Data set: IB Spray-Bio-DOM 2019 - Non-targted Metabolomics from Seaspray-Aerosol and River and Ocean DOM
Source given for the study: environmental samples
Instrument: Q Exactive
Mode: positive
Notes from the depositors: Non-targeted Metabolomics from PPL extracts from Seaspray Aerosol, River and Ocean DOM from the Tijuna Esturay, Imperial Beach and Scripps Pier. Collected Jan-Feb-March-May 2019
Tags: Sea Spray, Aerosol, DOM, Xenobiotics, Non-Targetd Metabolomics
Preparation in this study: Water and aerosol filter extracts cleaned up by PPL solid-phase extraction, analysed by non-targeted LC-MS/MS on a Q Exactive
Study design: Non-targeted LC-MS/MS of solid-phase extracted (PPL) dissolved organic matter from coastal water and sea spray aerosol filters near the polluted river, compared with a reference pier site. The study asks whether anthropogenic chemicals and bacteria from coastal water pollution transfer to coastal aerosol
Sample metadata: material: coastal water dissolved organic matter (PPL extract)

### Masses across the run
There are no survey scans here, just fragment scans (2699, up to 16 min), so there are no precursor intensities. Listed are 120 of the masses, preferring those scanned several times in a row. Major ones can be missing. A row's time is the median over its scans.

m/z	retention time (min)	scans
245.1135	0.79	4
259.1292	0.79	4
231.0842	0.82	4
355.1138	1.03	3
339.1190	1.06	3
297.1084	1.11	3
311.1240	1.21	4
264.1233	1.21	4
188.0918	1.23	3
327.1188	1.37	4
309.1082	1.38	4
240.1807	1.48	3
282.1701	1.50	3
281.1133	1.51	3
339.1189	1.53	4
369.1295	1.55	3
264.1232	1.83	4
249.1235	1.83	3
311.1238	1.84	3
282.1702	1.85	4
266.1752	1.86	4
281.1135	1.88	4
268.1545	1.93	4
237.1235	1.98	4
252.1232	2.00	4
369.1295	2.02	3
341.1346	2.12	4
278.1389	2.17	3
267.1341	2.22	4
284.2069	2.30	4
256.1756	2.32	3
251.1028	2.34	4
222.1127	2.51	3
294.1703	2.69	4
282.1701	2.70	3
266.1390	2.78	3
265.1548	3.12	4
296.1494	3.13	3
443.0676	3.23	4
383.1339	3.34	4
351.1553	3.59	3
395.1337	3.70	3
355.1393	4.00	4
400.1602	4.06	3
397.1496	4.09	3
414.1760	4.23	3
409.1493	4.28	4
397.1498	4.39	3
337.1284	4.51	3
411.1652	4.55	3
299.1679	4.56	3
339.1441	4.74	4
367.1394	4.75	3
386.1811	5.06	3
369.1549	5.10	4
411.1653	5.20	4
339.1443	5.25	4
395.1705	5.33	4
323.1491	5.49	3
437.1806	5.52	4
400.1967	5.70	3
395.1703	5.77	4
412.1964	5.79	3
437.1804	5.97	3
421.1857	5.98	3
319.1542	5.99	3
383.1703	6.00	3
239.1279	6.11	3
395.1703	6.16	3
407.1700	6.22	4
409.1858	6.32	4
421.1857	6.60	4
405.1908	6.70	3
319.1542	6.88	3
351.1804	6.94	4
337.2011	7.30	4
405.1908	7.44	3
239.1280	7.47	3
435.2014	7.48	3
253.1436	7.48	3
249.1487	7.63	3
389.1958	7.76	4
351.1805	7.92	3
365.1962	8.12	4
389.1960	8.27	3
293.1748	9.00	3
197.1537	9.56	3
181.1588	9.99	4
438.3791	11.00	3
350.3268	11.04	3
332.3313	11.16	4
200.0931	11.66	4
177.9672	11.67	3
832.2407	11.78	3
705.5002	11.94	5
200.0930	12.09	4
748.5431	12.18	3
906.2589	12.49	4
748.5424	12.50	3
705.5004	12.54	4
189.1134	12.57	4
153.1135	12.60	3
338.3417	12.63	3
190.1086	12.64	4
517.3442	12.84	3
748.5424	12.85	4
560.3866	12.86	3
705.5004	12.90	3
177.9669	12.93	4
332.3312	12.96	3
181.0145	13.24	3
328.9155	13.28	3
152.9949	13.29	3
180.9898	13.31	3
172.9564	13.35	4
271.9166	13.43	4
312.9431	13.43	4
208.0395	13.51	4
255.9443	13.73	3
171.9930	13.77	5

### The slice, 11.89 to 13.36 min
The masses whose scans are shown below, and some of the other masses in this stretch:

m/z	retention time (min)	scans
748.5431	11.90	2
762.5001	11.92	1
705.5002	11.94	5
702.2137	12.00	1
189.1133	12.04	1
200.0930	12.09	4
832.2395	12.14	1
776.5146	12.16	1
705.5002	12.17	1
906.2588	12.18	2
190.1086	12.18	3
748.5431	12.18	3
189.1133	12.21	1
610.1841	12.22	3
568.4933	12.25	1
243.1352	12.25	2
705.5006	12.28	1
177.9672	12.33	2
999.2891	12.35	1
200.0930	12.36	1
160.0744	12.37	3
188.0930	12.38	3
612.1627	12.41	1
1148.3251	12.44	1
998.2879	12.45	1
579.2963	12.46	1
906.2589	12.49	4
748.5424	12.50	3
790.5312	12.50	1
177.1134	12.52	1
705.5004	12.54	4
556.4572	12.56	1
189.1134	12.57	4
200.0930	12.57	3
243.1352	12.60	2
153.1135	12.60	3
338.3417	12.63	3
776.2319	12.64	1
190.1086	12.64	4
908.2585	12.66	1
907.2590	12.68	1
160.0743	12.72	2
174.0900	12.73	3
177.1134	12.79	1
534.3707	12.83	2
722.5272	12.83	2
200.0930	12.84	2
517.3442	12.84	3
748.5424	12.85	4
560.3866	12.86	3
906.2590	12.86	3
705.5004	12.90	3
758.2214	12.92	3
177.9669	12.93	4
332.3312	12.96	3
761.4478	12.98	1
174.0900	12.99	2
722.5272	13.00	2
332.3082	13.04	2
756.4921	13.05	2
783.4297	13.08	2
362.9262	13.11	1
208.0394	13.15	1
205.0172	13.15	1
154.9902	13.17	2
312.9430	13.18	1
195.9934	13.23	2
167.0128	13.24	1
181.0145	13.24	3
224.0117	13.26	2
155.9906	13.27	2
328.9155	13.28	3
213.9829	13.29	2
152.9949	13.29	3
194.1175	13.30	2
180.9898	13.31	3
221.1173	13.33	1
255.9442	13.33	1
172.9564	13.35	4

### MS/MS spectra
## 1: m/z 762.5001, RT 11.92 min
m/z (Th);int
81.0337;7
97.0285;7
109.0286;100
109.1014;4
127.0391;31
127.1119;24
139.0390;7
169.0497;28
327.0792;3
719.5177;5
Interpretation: Fragments with one fitting formula: 169.0497 C8H9O4+, 139.0390 C7H7O3+, 127.1119 C8H15O+, 127.0391 C6H7O3+, 109.0286 C6H5O2+, 97.0285 C5H5O2+, 81.0337 C5H5O+. No formula scored well. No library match.

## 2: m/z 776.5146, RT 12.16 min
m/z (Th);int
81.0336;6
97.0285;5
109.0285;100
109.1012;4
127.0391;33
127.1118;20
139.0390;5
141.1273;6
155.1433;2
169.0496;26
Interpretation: Fragments with one fitting formula: 169.0496 C8H9O4+, 141.1273 C9H17O+, 139.0390 C7H7O3+, 127.1118 C8H15O+, 127.0391 C6H7O3+, 109.0285 C6H5O2+, 97.0285 C5H5O2+, 81.0336 C5H5O+. No formula scored well. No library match.

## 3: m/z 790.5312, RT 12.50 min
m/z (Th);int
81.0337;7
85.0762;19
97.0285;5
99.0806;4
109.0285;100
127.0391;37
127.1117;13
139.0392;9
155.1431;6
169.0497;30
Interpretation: Fragments with one fitting formula: 169.0497 C8H9O4+, 155.1431 C10H19O+, 139.0392 C7H7O3+, 127.1117 C8H15O+, 127.0391 C6H7O3+, 109.0285 C6H5O2+, 85.0762 C4H9N2+, 81.0337 C5H5O+. No formula scored well. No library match.

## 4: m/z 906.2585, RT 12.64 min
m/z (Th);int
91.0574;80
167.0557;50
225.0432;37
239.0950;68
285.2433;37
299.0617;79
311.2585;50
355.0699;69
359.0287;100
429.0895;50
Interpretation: Likely siloxane background ion. Estimated probability 0.95.

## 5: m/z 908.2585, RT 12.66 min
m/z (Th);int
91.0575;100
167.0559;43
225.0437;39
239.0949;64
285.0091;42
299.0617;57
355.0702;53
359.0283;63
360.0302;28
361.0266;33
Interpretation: Likely siloxane background ion. Estimated probability 0.95.

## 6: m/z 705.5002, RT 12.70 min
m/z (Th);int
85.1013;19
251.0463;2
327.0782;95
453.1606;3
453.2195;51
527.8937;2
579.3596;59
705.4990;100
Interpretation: Ion formula probably C45H70O4P+. Estimated probability 0.67.
Fragment ions: m/z 705.4990 precursor; m/z 579.3596 C36H52O4P+; m/z 453.2195 C27H34O4P+; m/z 327.0782 C18H16O4P+; m/z 85.1013 C6H13+
Structure candidates for C45H69O4P [M+H]+, most likely first: 9% tris(2-nonylphenyl) phosphate, CCCCCCCCCc1ccccc1OP(=O)(Oc1ccccc1CCCCCCCCC)Oc1ccccc1CCCCCCCCC; 7% tris[2-(7-methyloctyl)phenyl] phosphate, CC(C)CCCCCCc1ccccc1OP(=O)(Oc1ccccc1CCCCCCC(C)C)Oc1ccccc1CCCCCCC(C)C; 7% tris(4-nonylphenyl) phosphate, CCCCCCCCCc1ccc(OP(=O)(Oc2ccc(CCCCCCCCC)cc2)Oc2ccc(CCCCCCCCC)cc2)cc1; 4% CCCCCCC(C)(C)c1ccc(OP(=O)(Oc2ccc(C(C)(C)CCCCCC)cc2)Oc2ccc(C(C)(C)CCCCCC)cc2)cc1 (in silico); 73% not listed

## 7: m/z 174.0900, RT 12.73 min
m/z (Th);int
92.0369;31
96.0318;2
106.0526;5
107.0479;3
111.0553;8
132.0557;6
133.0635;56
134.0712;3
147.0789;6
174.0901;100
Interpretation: Neutral losses: HCN to 147.0789. Fragments with one fitting formula: 134.0712 C7H8N3+, 132.0557 C7H6N3+. No formula scored well. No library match.

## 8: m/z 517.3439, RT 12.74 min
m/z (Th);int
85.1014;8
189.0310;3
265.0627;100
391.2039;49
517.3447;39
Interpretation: Ion formula probably C31H50O4P+. Estimated probability 0.88.
Fragment ions: m/z 517.3447 precursor; m/z 391.2039 C22H32O4P+; m/z 265.0627 C13H14O4P+; m/z 85.1014 C6H13+

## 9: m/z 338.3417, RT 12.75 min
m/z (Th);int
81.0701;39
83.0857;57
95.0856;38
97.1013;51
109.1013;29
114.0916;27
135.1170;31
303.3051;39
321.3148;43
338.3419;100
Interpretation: Ion C22H44NO+, likely [M+H]+ of C22H43NO; structure open. Estimated probability 0.98.
Fragment ions: m/z 338.3419 precursor; m/z 321.3148 C22H41O+ (loss of NH3); m/z 303.3051 C22H39+ (loss of H2O + NH3); m/z 135.1170 C10H15+; m/z 114.0916 C6H12NO+; m/z 109.1013 C8H13+; m/z 97.1013 C7H13+; m/z 95.0856 C7H11+; m/z 83.0857 C6H11+; m/z 81.0701 C6H9+

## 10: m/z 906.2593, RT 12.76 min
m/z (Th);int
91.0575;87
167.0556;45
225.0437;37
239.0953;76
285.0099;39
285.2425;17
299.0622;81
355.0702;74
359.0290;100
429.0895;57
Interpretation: Likely siloxane background ion. Estimated probability 0.95.

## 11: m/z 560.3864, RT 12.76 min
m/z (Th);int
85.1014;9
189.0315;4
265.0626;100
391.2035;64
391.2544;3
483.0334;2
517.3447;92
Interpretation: Ranked ion formulas (unconfirmed): C33H55NO4P+, score 0.88. Under C33H55NO4P+: fragment formulas: 517.3447 C31H50O4P+, 391.2035 C22H32O4P+, 265.0626 C13H14O4P+, 85.1014 C6H13+. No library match.

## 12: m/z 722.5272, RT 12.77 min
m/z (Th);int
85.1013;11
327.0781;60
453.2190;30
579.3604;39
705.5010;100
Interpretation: Ion formula probably C45H73NO4P+. Estimated probability 0.51.
Fragment ions: m/z 705.5010 C45H70O4P+ (loss of NH3); m/z 579.3604 C36H52O4P+; m/z 453.2190 C27H34O4P+; m/z 327.0781 C18H16O4P+; m/z 85.1013 C6H13+
Structure candidates for C45H69O4P [M+NH4]+, most likely first: 20% tris(4-nonylphenyl) phosphate, CCCCCCCCCc1ccc(OP(=O)(Oc2ccc(CCCCCCCCC)cc2)Oc2ccc(CCCCCCCCC)cc2)cc1; 5% tris(2-nonylphenyl) phosphate, CCCCCCCCCc1ccccc1OP(=O)(Oc1ccccc1CCCCCCCCC)Oc1ccccc1CCCCCCCCC; 3% (3-nonylphenyl) bis(4-nonylphenyl) phosphate, CCCCCCCCCc1ccc(OP(=O)(Oc2ccc(CCCCCCCCC)cc2)Oc2cccc(CCCCCCCCC)c2)cc1; 3% CC(C)CCCCCCc1ccc(OP(=O)(Oc2ccc(CCCCCCC(C)C)cc2)Oc2ccc(CCCCCCC(C)C)cc2)cc1 (in silico); 69% not listed

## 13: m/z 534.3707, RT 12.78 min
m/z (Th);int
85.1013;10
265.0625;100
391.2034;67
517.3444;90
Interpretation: Ion formula probably C31H53NO4P+. Estimated probability 0.68.
Fragment ions: m/z 517.3444 C31H50O4P+ (loss of NH3); m/z 391.2034 C22H32O4P+; m/z 265.0625 C13H14O4P+; m/z 85.1013 C6H13+

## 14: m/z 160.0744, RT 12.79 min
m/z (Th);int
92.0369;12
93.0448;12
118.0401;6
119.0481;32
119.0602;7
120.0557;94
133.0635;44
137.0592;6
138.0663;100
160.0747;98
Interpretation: Neutral losses: HCN to 133.0635. Fragments with one fitting formula: 120.0557 C6H6N3+, 119.0602 C7H7N2+, 118.0401 C6H4N3+, 93.0448 C5H5N2+. No formula scored well. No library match.

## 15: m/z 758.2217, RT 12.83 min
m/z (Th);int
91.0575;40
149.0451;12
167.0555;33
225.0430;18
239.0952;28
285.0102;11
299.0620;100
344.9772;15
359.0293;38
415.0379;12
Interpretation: Likely siloxane background ion. Estimated probability 0.95.

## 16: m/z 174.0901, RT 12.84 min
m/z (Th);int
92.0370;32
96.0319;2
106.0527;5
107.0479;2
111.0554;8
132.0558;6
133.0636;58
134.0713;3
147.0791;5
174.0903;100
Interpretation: Fragments with one fitting formula: 134.0713 C7H8N3+, 132.0558 C7H6N3+. No formula scored well. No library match.

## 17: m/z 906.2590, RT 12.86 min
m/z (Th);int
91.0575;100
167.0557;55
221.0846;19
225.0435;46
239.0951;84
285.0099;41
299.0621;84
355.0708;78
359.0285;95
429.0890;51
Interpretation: Likely siloxane background ion. Estimated probability 0.95.

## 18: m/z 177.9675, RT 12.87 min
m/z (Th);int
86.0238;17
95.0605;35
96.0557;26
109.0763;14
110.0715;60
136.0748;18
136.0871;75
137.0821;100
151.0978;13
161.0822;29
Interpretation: No formula scored well. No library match.

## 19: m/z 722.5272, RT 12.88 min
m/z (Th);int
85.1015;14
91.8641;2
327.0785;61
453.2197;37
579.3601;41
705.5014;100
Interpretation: Ion formula probably C45H73NO4P+. Estimated probability 0.51.
Fragment ions: m/z 705.5014 C45H70O4P+ (loss of NH3); m/z 579.3601 C36H52O4P+; m/z 453.2197 C27H34O4P+; m/z 327.0785 C18H16O4P+; m/z 85.1015 C6H13+
Structure candidates for C45H69O4P [M+NH4]+, most likely first: 20% tris(4-nonylphenyl) phosphate, CCCCCCCCCc1ccc(OP(=O)(Oc2ccc(CCCCCCCCC)cc2)Oc2ccc(CCCCCCCCC)cc2)cc1; 5% tris(2-nonylphenyl) phosphate, CCCCCCCCCc1ccccc1OP(=O)(Oc1ccccc1CCCCCCCCC)Oc1ccccc1CCCCCCCCC; 3% (3-nonylphenyl) bis(4-nonylphenyl) phosphate, CCCCCCCCCc1ccc(OP(=O)(Oc2ccc(CCCCCCCCC)cc2)Oc2cccc(CCCCCCCCC)c2)cc1; 3% CC(C)CCCCCCc1ccc(OP(=O)(Oc2ccc(CCCCCCC(C)C)cc2)Oc2ccc(CCCCCCC(C)C)cc2)cc1 (in silico); 69% not listed

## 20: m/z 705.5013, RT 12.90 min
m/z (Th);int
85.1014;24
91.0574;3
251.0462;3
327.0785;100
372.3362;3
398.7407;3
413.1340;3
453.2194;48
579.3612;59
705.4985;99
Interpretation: Ion formula probably C45H70O4P+. Estimated probability 0.67.
Fragment ions: m/z 705.4985 precursor; m/z 579.3612 C36H52O4P+; m/z 453.2194 C27H34O4P+; m/z 327.0785 C18H16O4P+; m/z 85.1014 C6H13+
Structure candidates for C45H69O4P [M+H]+, most likely first: 9% tris(2-nonylphenyl) phosphate, CCCCCCCCCc1ccccc1OP(=O)(Oc1ccccc1CCCCCCCCC)Oc1ccccc1CCCCCCCCC; 7% tris[2-(7-methyloctyl)phenyl] phosphate, CC(C)CCCCCCc1ccccc1OP(=O)(Oc1ccccc1CCCCCCC(C)C)Oc1ccccc1CCCCCCC(C)C; 7% tris(4-nonylphenyl) phosphate, CCCCCCCCCc1ccc(OP(=O)(Oc2ccc(CCCCCCCCC)cc2)Oc2ccc(CCCCCCCCC)cc2)cc1; 4% CCCCCCC(C)(C)c1ccc(OP(=O)(Oc2ccc(C(C)(C)CCCCCC)cc2)Oc2ccc(C(C)(C)CCCCCC)cc2)cc1 (in silico); 73% not listed

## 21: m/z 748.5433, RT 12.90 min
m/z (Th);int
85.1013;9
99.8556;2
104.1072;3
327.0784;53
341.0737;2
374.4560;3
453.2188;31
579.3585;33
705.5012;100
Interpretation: Fragments with one fitting formula: 85.1013 C6H13+. Ranked ion formulas (unconfirmed): C47H75NO4P+, score 0.16. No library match.

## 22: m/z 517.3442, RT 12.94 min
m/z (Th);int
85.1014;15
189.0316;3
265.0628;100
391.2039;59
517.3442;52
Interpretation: Ion formula probably C31H50O4P+. Estimated probability 0.88.
Fragment ions: m/z 517.3442 precursor; m/z 391.2039 C22H32O4P+; m/z 265.0628 C13H14O4P+; m/z 85.1014 C6H13+

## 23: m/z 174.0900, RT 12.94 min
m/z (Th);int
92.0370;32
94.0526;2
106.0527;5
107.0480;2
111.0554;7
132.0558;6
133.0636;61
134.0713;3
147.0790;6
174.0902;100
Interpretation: Fragments with one fitting formula: 132.0558 C7H6N3+. No formula scored well. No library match.

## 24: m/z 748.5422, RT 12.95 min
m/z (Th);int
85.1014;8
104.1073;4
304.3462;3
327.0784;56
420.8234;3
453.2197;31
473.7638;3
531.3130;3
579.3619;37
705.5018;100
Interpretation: Fragments with one fitting formula: 85.1014 C6H13+. Ranked ion formulas (unconfirmed): C47H75NO4P+, score 0.08. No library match.

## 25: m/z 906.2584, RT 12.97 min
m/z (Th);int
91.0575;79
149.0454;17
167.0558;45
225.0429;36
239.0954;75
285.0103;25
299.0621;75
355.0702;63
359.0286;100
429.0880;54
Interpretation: Likely siloxane background ion. Estimated probability 0.95.

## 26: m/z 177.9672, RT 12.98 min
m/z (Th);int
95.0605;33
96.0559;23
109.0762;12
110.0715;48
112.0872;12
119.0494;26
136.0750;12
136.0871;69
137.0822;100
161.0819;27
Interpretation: No formula scored well. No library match.

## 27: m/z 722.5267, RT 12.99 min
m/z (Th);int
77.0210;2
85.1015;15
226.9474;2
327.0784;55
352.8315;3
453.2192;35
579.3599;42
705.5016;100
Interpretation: Ion formula probably C45H73NO4P+. Estimated probability 0.51.
Fragment ions: m/z 705.5016 C45H70O4P+ (loss of NH3); m/z 579.3599 C36H52O4P+; m/z 453.2192 C27H34O4P+; m/z 327.0784 C18H16O4P+; m/z 85.1015 C6H13+
Structure candidates for C45H69O4P [M+NH4]+, most likely first: 20% tris(4-nonylphenyl) phosphate, CCCCCCCCCc1ccc(OP(=O)(Oc2ccc(CCCCCCCCC)cc2)Oc2ccc(CCCCCCCCC)cc2)cc1; 5% tris(2-nonylphenyl) phosphate, CCCCCCCCCc1ccccc1OP(=O)(Oc1ccccc1CCCCCCCCC)Oc1ccccc1CCCCCCCCC; 3% (3-nonylphenyl) bis(4-nonylphenyl) phosphate, CCCCCCCCCc1ccc(OP(=O)(Oc2ccc(CCCCCCCCC)cc2)Oc2cccc(CCCCCCCCC)c2)cc1; 3% CC(C)CCCCCCc1ccc(OP(=O)(Oc2ccc(CCCCCCC(C)C)cc2)Oc2ccc(CCCCCCC(C)C)cc2)cc1 (in silico); 69% not listed

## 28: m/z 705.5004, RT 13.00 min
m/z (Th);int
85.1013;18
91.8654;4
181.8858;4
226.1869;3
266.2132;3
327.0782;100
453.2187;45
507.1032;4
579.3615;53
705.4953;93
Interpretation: Fragments with one fitting formula: 85.1013 C6H13+. Ranked ion formulas (unconfirmed): C45H70O4P+, score 0.26. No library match.

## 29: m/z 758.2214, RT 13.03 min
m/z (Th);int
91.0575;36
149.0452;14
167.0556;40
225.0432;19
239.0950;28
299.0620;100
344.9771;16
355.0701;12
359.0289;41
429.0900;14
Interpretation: Likely siloxane background ion. Estimated probability 0.95.

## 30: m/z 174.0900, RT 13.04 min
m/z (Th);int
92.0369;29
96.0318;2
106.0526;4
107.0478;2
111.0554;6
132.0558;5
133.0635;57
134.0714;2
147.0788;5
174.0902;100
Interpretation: Fragments with one fitting formula: 132.0558 C7H6N3+. No formula scored well. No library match.

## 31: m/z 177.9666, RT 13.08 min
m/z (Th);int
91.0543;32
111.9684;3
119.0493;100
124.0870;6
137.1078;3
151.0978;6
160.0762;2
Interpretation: No formula scored well. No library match.

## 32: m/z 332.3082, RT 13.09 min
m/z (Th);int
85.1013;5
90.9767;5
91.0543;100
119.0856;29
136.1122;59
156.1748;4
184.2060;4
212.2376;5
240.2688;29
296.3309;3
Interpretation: Fragments with one fitting formula: 119.0856 C9H11+, 91.0543 C7H7+, 85.1013 C6H13+. Commonly read as 91.0543 (benzyl or tropylium), though other structures fit. Ranked ion formulas (unconfirmed): C20H43ClN+, score 0.10. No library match.

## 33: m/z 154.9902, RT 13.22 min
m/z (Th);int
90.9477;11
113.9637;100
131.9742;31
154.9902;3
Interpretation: Likely inorganic or metal-containing ion. Estimated probability 0.80.

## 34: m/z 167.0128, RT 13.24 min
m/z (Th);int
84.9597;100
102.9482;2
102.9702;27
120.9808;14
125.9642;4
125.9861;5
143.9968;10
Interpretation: Likely inorganic or metal-containing ion. Estimated probability 0.80.

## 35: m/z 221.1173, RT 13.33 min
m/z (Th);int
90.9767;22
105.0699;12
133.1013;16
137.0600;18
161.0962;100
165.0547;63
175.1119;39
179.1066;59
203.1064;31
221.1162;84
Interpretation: Ion C13H17O3+, likely [M+H]+ of C13H16O3; structure open. Estimated probability 0.79.
Fragment ions: m/z 221.1162 precursor; m/z 203.1064 C13H15O2+ (loss of H2O); m/z 179.1066 C11H15O2+ (loss of C2H2O); m/z 175.1119 C12H15O+ (loss of CH2O2); m/z 165.0547 C9H9O3+ (loss of C4H8); m/z 161.0962 C11H13O+ (loss of C2H4O2); m/z 137.0600 C8H9O2+ (loss of C5H8O); m/z 133.1013 C10H13+ (loss of C3H4O3); m/z 105.0699 C8H9+
Structure candidates for C13H16O3 [M+H]+, most likely first: 21% CC(=O)C=CC12OC1(C)C=CC(=O)C2(C)C; 5% 7-tert-butyl-1-oxaspiro[4.5]deca-6,9-diene-2,8-dione, CC(C)(C)C1=CC2(C=CC1=O)CCC(=O)O2; 74% not listed

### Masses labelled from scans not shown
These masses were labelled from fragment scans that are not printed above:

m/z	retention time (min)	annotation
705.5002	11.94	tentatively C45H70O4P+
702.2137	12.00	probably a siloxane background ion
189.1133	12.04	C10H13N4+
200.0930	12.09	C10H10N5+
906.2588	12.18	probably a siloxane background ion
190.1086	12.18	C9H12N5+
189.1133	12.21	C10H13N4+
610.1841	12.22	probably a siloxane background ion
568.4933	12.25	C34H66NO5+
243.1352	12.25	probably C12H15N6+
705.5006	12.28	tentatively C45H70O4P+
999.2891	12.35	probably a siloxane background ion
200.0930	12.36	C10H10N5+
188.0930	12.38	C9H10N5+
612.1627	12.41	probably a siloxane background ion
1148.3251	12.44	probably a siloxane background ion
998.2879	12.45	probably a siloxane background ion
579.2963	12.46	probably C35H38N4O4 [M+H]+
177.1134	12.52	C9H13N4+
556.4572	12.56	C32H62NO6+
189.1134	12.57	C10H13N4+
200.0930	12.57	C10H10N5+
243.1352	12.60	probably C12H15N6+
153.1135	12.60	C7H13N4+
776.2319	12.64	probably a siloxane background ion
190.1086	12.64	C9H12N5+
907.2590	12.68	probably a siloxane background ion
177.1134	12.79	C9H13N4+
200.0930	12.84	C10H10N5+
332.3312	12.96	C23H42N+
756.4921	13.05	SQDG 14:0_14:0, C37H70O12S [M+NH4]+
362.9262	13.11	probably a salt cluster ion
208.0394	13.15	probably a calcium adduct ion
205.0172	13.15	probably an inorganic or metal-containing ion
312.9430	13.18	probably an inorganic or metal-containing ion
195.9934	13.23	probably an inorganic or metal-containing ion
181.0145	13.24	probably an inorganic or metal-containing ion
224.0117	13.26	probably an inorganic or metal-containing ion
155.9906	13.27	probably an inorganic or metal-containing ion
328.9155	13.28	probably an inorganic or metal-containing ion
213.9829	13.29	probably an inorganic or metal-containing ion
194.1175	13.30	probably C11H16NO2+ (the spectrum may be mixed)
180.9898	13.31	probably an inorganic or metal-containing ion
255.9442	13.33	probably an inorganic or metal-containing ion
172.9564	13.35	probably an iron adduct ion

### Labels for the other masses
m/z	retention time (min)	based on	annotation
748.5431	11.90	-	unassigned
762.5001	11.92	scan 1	unassigned
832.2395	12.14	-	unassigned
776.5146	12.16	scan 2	unassigned
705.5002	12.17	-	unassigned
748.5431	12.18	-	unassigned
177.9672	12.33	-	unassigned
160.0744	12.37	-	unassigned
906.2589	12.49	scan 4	probably a siloxane background ion
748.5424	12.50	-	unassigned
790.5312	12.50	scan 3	unassigned
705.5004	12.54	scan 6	tentatively C45H70O4P+
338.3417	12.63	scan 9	probably C22H43NO [M+H]+
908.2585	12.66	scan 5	probably a siloxane background ion
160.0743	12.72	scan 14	unassigned
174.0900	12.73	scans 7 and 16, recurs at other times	unassigned (perhaps background, or a peak's tail)
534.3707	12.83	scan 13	tentatively C31H53NO4P+
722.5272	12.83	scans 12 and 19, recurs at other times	tentatively C45H73NO4P+ (perhaps background, or a peak's tail)
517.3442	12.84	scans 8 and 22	tentatively C31H50O4P+
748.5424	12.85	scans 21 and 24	unassigned
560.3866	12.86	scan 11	unassigned
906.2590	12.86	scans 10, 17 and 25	probably a siloxane background ion
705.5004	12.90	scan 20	tentatively C45H70O4P+
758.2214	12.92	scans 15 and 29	probably a siloxane background ion
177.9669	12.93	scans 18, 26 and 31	unassigned
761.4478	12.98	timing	probably [M+Na]+ of the molecule that gives 756.4921 (SQDG 14:0_14:0)
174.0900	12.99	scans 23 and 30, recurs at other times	unassigned (perhaps background, or a peak's tail)
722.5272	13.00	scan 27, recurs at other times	tentatively C45H73NO4P+ (perhaps background, or a peak's tail)
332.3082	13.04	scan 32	unassigned
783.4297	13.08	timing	probably [M+2Na-H]+ of the molecule that gives 756.4921 (SQDG 14:0_14:0)
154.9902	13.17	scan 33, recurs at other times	probably an inorganic or metal-containing ion (perhaps background, or a peak's tail)
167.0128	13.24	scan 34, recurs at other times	probably an inorganic or metal-containing ion (perhaps background, or a peak's tail)
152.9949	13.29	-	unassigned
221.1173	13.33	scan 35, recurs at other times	probably C13H16O3 [M+H]+ (perhaps background, or a peak's tail)

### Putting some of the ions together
- At 13.05 min, 3 masses probably come from one molecule, SQDG 14:0_14:0 (C37H70O12S): 756.4921 [M+NH4]+, 761.4478 [M+Na]+ and 783.4297 [M+2Na-H]+.